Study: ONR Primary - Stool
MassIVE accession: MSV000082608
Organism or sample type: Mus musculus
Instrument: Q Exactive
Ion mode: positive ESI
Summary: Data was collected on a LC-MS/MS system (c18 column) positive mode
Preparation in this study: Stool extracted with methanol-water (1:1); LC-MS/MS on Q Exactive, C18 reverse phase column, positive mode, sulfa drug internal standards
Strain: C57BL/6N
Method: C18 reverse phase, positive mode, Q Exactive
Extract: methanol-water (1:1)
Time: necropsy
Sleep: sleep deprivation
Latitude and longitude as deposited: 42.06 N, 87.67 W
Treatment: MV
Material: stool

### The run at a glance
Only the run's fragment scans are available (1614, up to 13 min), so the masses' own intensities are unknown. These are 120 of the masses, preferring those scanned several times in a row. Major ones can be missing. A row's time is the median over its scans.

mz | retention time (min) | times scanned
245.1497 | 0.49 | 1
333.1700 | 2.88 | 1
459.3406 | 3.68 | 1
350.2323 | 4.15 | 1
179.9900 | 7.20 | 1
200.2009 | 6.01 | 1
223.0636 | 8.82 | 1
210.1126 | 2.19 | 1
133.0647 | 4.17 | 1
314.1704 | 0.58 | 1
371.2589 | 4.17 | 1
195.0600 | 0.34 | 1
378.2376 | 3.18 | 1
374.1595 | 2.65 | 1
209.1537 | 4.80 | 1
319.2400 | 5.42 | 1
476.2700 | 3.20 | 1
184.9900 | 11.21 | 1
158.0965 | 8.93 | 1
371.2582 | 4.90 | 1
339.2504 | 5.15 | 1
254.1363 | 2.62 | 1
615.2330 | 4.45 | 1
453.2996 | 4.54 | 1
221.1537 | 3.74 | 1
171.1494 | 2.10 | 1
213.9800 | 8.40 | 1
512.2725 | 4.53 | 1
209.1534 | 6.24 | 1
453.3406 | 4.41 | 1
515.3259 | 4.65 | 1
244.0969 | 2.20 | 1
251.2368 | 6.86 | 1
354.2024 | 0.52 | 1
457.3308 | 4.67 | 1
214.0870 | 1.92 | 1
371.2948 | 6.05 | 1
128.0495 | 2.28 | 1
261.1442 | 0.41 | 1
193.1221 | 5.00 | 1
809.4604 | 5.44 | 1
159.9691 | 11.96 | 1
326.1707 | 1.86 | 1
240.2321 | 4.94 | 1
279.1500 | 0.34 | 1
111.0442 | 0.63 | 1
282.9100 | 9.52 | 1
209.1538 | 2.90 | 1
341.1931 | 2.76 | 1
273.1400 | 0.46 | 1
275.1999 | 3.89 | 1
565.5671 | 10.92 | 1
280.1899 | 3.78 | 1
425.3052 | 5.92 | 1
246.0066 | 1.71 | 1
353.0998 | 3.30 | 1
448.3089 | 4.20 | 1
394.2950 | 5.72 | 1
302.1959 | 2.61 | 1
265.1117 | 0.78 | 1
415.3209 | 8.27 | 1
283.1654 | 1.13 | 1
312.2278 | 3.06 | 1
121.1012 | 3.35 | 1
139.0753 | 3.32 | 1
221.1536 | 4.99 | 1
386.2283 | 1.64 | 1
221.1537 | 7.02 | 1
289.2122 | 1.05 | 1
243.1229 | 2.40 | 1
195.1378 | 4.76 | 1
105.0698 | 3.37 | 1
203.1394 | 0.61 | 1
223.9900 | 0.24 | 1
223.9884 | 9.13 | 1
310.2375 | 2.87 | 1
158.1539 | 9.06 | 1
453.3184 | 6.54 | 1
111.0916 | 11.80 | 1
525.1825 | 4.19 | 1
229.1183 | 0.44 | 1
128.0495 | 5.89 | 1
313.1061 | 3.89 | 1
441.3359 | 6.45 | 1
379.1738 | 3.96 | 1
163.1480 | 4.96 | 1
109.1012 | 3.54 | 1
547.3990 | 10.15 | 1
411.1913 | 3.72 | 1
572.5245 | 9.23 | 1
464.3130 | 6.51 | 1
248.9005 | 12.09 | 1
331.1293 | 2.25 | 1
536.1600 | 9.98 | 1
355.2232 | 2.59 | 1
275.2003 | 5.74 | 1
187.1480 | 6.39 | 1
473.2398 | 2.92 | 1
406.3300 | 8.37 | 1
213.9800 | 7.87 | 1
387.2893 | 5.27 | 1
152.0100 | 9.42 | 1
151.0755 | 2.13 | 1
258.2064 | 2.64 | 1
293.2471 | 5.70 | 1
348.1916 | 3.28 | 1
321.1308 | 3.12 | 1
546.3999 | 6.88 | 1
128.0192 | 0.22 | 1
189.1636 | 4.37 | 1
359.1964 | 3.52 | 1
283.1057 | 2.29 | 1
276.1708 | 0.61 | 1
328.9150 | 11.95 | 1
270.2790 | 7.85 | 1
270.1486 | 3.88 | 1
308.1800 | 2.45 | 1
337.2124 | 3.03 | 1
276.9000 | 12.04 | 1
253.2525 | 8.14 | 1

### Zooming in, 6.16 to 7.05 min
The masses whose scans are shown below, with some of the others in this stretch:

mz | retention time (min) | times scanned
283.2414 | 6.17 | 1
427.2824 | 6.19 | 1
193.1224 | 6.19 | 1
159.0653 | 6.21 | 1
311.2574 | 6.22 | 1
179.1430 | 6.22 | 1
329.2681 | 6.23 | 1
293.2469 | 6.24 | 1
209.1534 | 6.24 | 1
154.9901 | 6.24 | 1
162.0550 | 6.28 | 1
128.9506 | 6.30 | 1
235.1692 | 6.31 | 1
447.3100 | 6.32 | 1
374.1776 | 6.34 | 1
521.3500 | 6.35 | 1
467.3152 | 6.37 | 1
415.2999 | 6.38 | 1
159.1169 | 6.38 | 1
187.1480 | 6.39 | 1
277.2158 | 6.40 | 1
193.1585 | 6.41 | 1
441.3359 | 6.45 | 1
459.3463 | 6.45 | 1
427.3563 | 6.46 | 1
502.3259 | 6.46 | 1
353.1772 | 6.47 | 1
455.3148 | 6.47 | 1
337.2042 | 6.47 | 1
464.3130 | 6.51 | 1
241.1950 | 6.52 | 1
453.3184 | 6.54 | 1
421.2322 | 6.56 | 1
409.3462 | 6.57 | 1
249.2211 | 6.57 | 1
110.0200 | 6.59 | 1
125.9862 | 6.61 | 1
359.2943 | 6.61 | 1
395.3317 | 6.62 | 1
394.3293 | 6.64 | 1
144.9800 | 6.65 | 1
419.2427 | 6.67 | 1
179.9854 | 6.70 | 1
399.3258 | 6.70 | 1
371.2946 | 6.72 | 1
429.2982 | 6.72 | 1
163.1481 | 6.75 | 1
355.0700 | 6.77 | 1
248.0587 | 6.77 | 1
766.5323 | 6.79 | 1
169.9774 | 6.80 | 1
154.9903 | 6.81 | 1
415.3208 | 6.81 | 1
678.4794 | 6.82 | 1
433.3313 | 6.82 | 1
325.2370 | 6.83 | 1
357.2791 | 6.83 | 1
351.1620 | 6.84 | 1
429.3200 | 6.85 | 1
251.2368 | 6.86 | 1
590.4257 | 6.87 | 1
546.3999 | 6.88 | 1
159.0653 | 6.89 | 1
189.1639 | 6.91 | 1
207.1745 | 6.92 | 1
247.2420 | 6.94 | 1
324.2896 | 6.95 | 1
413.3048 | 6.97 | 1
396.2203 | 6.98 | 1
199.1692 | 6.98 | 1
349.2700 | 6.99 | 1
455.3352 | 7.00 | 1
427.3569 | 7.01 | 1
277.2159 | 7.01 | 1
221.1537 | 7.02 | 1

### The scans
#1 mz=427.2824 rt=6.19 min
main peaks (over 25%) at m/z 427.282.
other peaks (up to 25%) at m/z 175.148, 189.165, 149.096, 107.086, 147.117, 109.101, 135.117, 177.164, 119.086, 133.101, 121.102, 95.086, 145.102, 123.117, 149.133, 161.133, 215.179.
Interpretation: Tentative composition C27H39O4+. This scan alone may not settle the call.
Peak assignments: 95.086 = C7H11+ | 107.086 = C8H11+ | 109.101 = C8H13+ | 119.086 = C9H11+ | 121.102 = C9H13+ | 123.117 = C9H15+ | 133.101 = C10H13+ | 135.117 = C10H15+ | 145.102 = C11H13+ | 147.117 = C11H15+ | 149.096 = C10H13O+ | 149.133 = C11H17+ | 161.133 = C12H17+ | 175.148 = C13H19+ | 177.164 = C13H21+ | 189.165 = C14H21+ | 215.179 = C16H23+ | 427.282 = C27H39O4+ precursor

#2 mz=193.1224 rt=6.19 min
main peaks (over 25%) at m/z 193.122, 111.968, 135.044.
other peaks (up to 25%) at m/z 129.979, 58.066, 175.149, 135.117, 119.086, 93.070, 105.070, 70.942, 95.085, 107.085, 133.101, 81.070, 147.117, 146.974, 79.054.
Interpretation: Ion C12H17O2+, likely [M+H]+ of C12H16O2; structure open.
Peak assignments: 79.054 = C6H7+ (loss of C6H10O2) | 81.070 = C6H9+ (loss of C6H8O2) | 93.070 = C7H9+ (loss of C5H8O2) | 95.085 = C7H11+ (loss of C5H6O2) | 105.070 = C8H9+ (loss of C4H8O2) | 107.085 = C8H11+ (loss of C4H6O2) | 119.086 = C9H11+ (loss of C3H6O2) | 133.101 = C10H13+ (loss of C2H4O2) | 135.044 = C8H7O2+ (loss of C4H10) | 135.117 = C10H15+ (loss of C2H2O2) | 147.117 = C11H15+ (loss of CH2O2) | 193.122 = C12H17O2+ precursor

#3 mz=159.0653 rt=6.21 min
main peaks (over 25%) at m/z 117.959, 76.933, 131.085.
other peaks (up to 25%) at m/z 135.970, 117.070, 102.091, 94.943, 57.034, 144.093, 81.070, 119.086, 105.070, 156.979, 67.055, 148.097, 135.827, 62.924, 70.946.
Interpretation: Likely inorganic or metal-containing ion. This scan alone may not settle the call.

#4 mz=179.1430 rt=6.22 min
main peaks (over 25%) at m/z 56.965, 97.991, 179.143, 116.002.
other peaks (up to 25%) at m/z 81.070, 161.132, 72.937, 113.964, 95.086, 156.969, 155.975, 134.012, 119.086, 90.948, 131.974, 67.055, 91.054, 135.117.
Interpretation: Ion C12H19O+, likely [M+H]+ of C12H18O; structure open. Much of the strong signal is not assigned to this ion.

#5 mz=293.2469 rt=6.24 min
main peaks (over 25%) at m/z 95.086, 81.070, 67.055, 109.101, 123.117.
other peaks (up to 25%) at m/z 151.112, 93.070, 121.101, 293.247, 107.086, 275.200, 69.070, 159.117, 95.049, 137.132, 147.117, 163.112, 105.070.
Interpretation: A weak lead: FA 18:3 methyl ester, C19H32O2, [M+H]+.
Peak assignments: 67.055 = C5H7+ | 69.070 = C5H9+ | 81.070 = C6H9+ | 93.070 = C7H9+ | 95.049 = C6H7O+ (loss of C13H26O) | 95.086 = C7H11+ (loss of C12H22O2) | 105.070 = C8H9+ (loss of C11H24O2) | 107.086 = C8H11+ (loss of C11H22O2) | 109.101 = C8H13+ (loss of C11H20O2) | 121.101 = C9H13+ (loss of C10H20O2) | 123.117 = C9H15+ (loss of C10H18O2) | 137.132 = C10H17+ (loss of C9H16O2) | 147.117 = C11H15+ (loss of C8H18O2) | 151.112 = C10H15O+ (loss of C9H18O) | 159.117 = C12H15+ | 163.112 = C11H15O+ (loss of C8H18O) | 293.247 = C19H33O2+ precursor

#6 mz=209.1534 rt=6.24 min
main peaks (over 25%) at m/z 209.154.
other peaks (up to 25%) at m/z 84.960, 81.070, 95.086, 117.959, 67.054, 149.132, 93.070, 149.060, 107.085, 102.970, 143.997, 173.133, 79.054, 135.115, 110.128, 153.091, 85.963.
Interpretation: Composition C13H21O2+; not identified further.
Peak assignments: 67.054 = C5H7+ (loss of C8H14O2) | 79.054 = C6H7+ (loss of C7H14O2) | 81.070 = C6H9+ (loss of C7H12O2) | 93.070 = C7H9+ (loss of C6H12O2) | 95.086 = C7H11+ (loss of C6H10O2) | 107.085 = C8H11+ (loss of C5H10O2) | 149.132 = C11H17+ (loss of C2H4O2) | 153.091 = C9H13O2+ (loss of C4H8) | 173.133 = C13H17+ (loss of 2 H2O) | 209.154 = C13H21O2+ precursor

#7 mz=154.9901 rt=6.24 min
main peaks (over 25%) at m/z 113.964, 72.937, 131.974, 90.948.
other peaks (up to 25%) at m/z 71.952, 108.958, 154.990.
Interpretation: Likely inorganic or metal-containing ion.

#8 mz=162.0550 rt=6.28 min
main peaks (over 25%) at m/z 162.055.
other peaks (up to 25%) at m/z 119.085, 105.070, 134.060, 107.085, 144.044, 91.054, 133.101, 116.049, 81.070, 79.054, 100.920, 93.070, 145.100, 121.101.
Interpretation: Ion C9H8NO2+, likely [M+H]+ of C9H7NO2; structure open.

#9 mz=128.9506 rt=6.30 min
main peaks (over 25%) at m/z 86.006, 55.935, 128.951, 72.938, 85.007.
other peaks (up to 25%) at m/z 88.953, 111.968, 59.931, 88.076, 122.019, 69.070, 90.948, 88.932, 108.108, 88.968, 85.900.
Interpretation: Likely inorganic or metal-containing ion.

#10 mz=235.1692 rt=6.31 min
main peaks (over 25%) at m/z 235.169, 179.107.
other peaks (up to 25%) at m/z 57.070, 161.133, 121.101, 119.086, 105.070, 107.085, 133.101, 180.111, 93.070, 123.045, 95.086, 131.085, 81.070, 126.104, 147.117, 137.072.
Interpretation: Likely 3,5-Ditert-butyl-4-hydroxybenzaldehyde, CC(C)(C)c1cc(C=O)cc(C(C)(C)C)c1O (C15H22O2, [M+H]+).
Ranked candidates for C15H22O2 [M+H]+: 0.87 3,5-Ditert-butyl-4-hydroxybenzaldehyde, CC(C)(C)c1cc(C=O)cc(C(C)(C)C)c1O | 0.06 3,5-Di-tert-butylsalicylaldehyde, CC(C)(C)c1cc(C=O)c(O)c(C(C)(C)C)c1 | 0.07 none of these
Peak assignments: 57.070 = C4H9+ (piece *C(C)(C)C) | 105.070 = C8H9+ (loss of C7H14O2) | 107.085 = C8H11+ (loss of C7H12O2) | 119.086 = C9H11+ (loss of C6H12O2) | 121.101 = C9H13+ (loss of C6H10O2) | 161.133 = C12H17+ (loss of C3H6O2) | 179.107 = C11H15O2+ (piece *c1cc(C=O)cc(C(C)(C)C)c1O) | 235.169 = C15H23O2+ precursor

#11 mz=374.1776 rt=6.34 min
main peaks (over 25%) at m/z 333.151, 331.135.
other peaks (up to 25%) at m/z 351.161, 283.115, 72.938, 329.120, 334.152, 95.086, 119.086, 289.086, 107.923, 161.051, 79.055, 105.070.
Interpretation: Likely metal adduct ion.

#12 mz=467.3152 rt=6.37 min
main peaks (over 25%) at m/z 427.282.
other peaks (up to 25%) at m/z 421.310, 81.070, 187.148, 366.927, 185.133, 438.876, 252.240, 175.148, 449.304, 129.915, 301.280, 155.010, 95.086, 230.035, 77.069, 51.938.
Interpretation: Tentative composition C30H43O4+.

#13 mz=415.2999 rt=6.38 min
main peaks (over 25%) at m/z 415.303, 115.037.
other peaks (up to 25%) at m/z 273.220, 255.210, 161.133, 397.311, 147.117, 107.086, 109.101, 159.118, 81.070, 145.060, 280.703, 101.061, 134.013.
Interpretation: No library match. No formula scored well. Fragments with one fitting formula: 161.133 C12H17+, 159.118 C12H15+, 147.117 C11H15+, 145.060 C5H9N2O3+, 109.101 C8H13+, 107.086 C8H11+, 81.070 C6H9+.

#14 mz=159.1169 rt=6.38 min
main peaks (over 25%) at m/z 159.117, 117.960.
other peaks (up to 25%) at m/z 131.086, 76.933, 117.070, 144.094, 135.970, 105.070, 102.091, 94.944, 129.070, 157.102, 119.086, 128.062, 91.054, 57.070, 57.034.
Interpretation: Composition C12H15+; not identified further. This scan alone may not settle the call.

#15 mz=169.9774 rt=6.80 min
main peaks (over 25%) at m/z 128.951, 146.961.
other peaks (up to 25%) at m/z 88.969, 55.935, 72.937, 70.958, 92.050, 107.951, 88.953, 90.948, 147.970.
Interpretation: Likely inorganic or metal-containing ion.

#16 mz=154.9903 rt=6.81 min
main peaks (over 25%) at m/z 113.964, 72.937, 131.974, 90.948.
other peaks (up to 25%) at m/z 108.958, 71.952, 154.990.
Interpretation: Likely inorganic or metal-containing ion.

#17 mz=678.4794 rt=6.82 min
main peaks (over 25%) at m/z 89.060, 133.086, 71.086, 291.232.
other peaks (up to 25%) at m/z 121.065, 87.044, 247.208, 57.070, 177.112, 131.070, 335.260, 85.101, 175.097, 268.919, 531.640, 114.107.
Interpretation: Ion C35H68NO11+, likely [M+NH4]+ of C35H64O11; structure open. Likely class: Phenol ethers.
Ranked candidates for C35H64O11 [M+NH4]+: 0.29 CCCCCCCCCc1ccc(OCCOCCOCCOCCOCCOCCOCCOCCOCCOCCO)cc1 | 0.14 CCCCCCC(C)(C)c1ccc(OCCOCCOCCOCCOCCOCCOCCOCCOCCOCCO)cc1 | 0.06 CC(C)C(C)CC(C)(C)c1ccc(OCCOCCOCCOCCOCCOCCOCCOCCOCCOCCO)cc1 | 0.03 CC(C)CCCCCCc1ccc(OCCOCCOCCOCCOCCOCCOCCOCCOCCOCCO)cc1 | 0.48 none of these
Peak assignments: 57.070 = C4H9+ | 71.086 = C5H11+ | 85.101 = C6H13+ | 87.044 = C4H7O2+ | 89.060 = C4H9O2+ | 121.065 = C8H9O+ | 131.070 = C6H11O3+ | 133.086 = C6H13O3+ | 175.097 = C8H15O4+ | 177.112 = C8H17O4+ | 291.232 = C19H31O2+ | 335.260 = C21H35O3+

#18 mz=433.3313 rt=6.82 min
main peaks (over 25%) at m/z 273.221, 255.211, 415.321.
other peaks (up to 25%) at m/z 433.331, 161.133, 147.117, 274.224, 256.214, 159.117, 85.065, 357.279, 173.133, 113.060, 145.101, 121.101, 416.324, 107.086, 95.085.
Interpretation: Tentatively Barbourgenin, CC1C2C(CC3C4CCC5CC(O)CCC5(C)C4CCC32C)OC12CCC(CO)CO2 or a related isomer (C27H44O4, [M+H]+).
Peak assignments: 85.065 = C5H9O+ | 113.060 = C6H9O2+ | 121.101 = C9H13+ | 145.101 = C11H13+ | 147.117 = C11H15+ | 159.117 = C12H15+ | 161.133 = C12H17+ | 173.133 = C13H17+ | 255.211 = C19H27+ (loss of C8H18O4) | 273.221 = C19H29O+ (loss of C8H16O3) | 357.279 = C24H37O2+ (loss of C3H8O2) | 415.321 = C27H43O3+ (loss of H2O) | 433.331 = C27H45O4+ precursor

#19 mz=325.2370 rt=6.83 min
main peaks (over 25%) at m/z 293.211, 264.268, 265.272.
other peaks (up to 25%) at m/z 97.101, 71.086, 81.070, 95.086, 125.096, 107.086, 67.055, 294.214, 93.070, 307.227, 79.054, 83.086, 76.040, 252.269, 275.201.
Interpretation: A weak lead: FA 18:3;O2 methyl ester, C19H32O4, [M+H]+.
Peak assignments: 67.055 = C5H7+ | 71.086 = C5H11+ | 79.054 = C6H7+ | 81.070 = C6H9+ | 83.086 = C6H11+ | 93.070 = C7H9+ | 95.086 = C7H11+ | 97.101 = C7H13+ | 107.086 = C8H11+ | 125.096 = C8H13O+ | 275.201 = C18H27O2+ | 293.211 = C18H29O3+ (loss of CH4O) | 307.227 = C19H31O3+ (loss of H2O)

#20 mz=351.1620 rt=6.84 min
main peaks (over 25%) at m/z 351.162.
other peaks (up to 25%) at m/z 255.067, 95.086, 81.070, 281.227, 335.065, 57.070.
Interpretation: [M+H]+ of C19H26O4S; best candidate, uncertain: Propargite, C#CCOS(=O)OC1CCCCC1Oc1ccc(C(C)(C)C)cc1.
Ranked candidates for C19H26O4S [M+H]+: 0.51 Propargite, C#CCOS(=O)OC1CCCCC1Oc1ccc(C(C)(C)C)cc1 | 0.49 none of these
Peak assignments: 57.070 = C4H9+ | 81.070 = C6H9+ | 95.086 = C7H11+ | 255.067 = C12H15O4S+ (loss of C7H12) | 351.162 = C19H27O4S+ precursor

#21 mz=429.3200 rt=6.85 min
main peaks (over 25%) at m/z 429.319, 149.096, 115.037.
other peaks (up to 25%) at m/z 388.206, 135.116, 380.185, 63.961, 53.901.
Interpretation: Ion C22H46NaO6+, likely [M+Na]+ of C22H46O6; structure open.
Peak assignments: 115.037 = C3H8NaO3+ | 135.116 = C10H15+ | 149.096 = C10H13O+ | 429.319 = C22H46NaO6+ precursor

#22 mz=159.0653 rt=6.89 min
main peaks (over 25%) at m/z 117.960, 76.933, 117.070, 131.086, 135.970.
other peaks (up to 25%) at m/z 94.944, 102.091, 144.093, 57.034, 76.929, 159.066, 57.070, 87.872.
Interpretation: Likely inorganic or metal-containing ion. This scan alone may not settle the call.

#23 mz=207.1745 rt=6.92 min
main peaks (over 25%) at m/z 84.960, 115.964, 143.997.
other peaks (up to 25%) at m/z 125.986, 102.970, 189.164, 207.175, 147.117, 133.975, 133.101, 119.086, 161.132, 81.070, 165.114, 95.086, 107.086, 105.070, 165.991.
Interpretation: Composition C14H23O+; not identified further. Much of the strong signal is not assigned to this ion.

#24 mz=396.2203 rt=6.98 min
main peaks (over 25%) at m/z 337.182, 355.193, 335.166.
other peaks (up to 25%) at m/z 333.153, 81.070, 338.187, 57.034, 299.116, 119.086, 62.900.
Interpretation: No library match. Formula candidates: C21H34NO4S+ 0.89. Top candidate: [M+H]+ of C21H33NO4S. Assuming C21H34NO4S+: assigned ions: 355.193 C19H31O4S+, 337.182 C19H29O3S+, 335.166 C19H27O3S+, 333.153 C19H25O3S+, 81.070 C6H9+, 57.034 C3H5O+.

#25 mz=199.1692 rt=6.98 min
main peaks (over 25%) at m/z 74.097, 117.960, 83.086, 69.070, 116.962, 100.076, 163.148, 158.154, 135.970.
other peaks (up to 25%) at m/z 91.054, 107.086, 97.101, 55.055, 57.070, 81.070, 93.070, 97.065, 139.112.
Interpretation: Composition C12H23O2+; not identified further. Much of the strong signal is not assigned to this ion.

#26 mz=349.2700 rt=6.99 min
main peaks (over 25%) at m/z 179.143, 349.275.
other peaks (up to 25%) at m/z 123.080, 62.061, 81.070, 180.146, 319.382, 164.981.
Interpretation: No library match. Formula candidates: C17H37N2O5+ 0.11. Fragments with one fitting formula: 81.070 C6H9+, 62.061 C2H8NO+.

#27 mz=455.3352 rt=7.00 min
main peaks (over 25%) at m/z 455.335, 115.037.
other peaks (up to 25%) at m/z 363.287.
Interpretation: Ion C24H48NaO6+, likely [M+Na]+ of C24H48O6; structure open.
Peak assignments: 115.037 = C3H8NaO3+ | 363.287 = C21H40NaO3+ (loss of C3H8O3) | 455.335 = C24H48NaO6+ precursor

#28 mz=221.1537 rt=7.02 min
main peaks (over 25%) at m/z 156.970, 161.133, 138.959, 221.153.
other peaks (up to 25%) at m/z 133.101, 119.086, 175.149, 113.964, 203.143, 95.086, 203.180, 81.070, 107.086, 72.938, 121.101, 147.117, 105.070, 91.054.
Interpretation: Ion C14H21O2+, likely [M+H]+ of C14H20O2; structure open.

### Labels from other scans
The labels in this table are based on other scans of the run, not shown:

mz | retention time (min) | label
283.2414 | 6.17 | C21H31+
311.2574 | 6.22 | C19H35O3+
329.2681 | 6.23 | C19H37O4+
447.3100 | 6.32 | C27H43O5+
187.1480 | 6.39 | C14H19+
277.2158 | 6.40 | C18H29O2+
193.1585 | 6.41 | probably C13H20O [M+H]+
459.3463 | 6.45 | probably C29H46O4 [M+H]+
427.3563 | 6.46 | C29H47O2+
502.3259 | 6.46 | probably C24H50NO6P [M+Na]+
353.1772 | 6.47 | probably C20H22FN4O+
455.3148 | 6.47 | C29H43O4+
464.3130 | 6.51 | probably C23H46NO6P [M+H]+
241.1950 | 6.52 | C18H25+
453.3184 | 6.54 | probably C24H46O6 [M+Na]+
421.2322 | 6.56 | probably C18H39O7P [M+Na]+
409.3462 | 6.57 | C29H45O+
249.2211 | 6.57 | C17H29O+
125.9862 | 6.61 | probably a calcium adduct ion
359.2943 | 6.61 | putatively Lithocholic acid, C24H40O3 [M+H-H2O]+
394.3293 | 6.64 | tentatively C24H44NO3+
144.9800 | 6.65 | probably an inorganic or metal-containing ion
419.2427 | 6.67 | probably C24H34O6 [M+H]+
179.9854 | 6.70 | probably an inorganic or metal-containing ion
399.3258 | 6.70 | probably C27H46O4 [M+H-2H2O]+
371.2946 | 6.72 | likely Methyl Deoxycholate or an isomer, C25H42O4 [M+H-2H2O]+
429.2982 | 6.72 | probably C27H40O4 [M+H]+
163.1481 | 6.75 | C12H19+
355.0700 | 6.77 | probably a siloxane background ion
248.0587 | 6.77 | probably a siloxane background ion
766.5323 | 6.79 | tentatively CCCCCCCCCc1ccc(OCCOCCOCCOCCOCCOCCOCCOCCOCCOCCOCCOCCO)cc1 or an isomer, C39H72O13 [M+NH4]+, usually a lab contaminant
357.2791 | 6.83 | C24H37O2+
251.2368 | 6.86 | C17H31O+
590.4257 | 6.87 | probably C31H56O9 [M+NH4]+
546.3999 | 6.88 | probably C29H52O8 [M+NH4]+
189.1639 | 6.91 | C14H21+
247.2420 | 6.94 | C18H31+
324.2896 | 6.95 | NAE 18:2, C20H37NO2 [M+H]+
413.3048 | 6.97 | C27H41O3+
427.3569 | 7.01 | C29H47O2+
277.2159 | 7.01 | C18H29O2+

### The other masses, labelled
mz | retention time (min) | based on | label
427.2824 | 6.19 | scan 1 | tentatively C27H39O4+
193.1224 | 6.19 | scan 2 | probably C12H16O2 [M+H]+
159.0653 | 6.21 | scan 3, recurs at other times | probably an inorganic or metal-containing ion (perhaps background, or a peak's tail)
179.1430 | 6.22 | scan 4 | probably C12H18O [M+H]+ (the spectrum may be mixed)
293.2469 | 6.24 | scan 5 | tentatively FA 18:3 methyl ester, C19H32O2 [M+H]+
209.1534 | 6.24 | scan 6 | C13H21O2+
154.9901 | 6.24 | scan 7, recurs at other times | probably an inorganic or metal-containing ion (perhaps background, or a peak's tail)
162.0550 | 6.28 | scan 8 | probably C9H7NO2 [M+H]+
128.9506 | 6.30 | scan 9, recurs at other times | probably an inorganic or metal-containing ion (perhaps background, or a peak's tail)
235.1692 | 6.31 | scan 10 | likely 3,5-Ditert-butyl-4-hydroxybenzaldehyde, C15H22O2 [M+H]+, usually a lab contaminant
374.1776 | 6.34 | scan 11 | probably a metal adduct ion
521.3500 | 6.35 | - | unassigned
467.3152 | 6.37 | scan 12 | tentatively C30H43O4+
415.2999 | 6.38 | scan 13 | unassigned
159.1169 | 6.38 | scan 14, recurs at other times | probably C12H15+ (perhaps background, or a peak's tail)
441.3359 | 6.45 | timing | probably [M+H-H2O]+ of the molecule that gives 459.3463 (C29H46O4)
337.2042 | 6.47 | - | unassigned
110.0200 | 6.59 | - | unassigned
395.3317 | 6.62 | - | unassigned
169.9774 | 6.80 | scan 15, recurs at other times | probably an inorganic or metal-containing ion (perhaps background, or a peak's tail)
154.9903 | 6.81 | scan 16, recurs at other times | probably an inorganic or metal-containing ion (perhaps background, or a peak's tail)
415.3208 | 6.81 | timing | probably [M+H-H2O]+ of the molecule that gives 433.3313 (tentatively Barbourgenin or an isomer)
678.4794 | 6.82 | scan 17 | probably C35H64O11 [M+NH4]+
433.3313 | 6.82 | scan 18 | tentatively Barbourgenin or an isomer, C27H44O4 [M+H]+
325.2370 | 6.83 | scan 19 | tentatively FA 18:3;O2 methyl ester, C19H32O4 [M+H]+
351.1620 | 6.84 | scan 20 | tentatively Propargite, C19H26O4S [M+H]+
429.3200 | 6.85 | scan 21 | probably C22H46O6 [M+Na]+
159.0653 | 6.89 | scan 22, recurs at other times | probably an inorganic or metal-containing ion (perhaps background, or a peak's tail)
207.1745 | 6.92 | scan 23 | probably C14H23O+ (the spectrum may be mixed)
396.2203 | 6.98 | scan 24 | unassigned
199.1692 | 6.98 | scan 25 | probably C12H23O2+ (the spectrum may be mixed)
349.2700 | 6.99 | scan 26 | unassigned
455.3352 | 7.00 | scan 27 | probably C24H48O6 [M+Na]+
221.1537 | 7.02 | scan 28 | probably C14H20O2 [M+H]+

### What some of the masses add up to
- At 6.45 min, 2 masses probably come from one molecule, C29H46O4: 459.3463 [M+H]+ and 441.3359 [M+H-H2O]+.
- At 6.82 min, 2 masses probably come from one molecule, tentatively Barbourgenin or an isomer (C27H44O4): 433.3313 [M+H]+ and 415.3208 [M+H-H2O]+.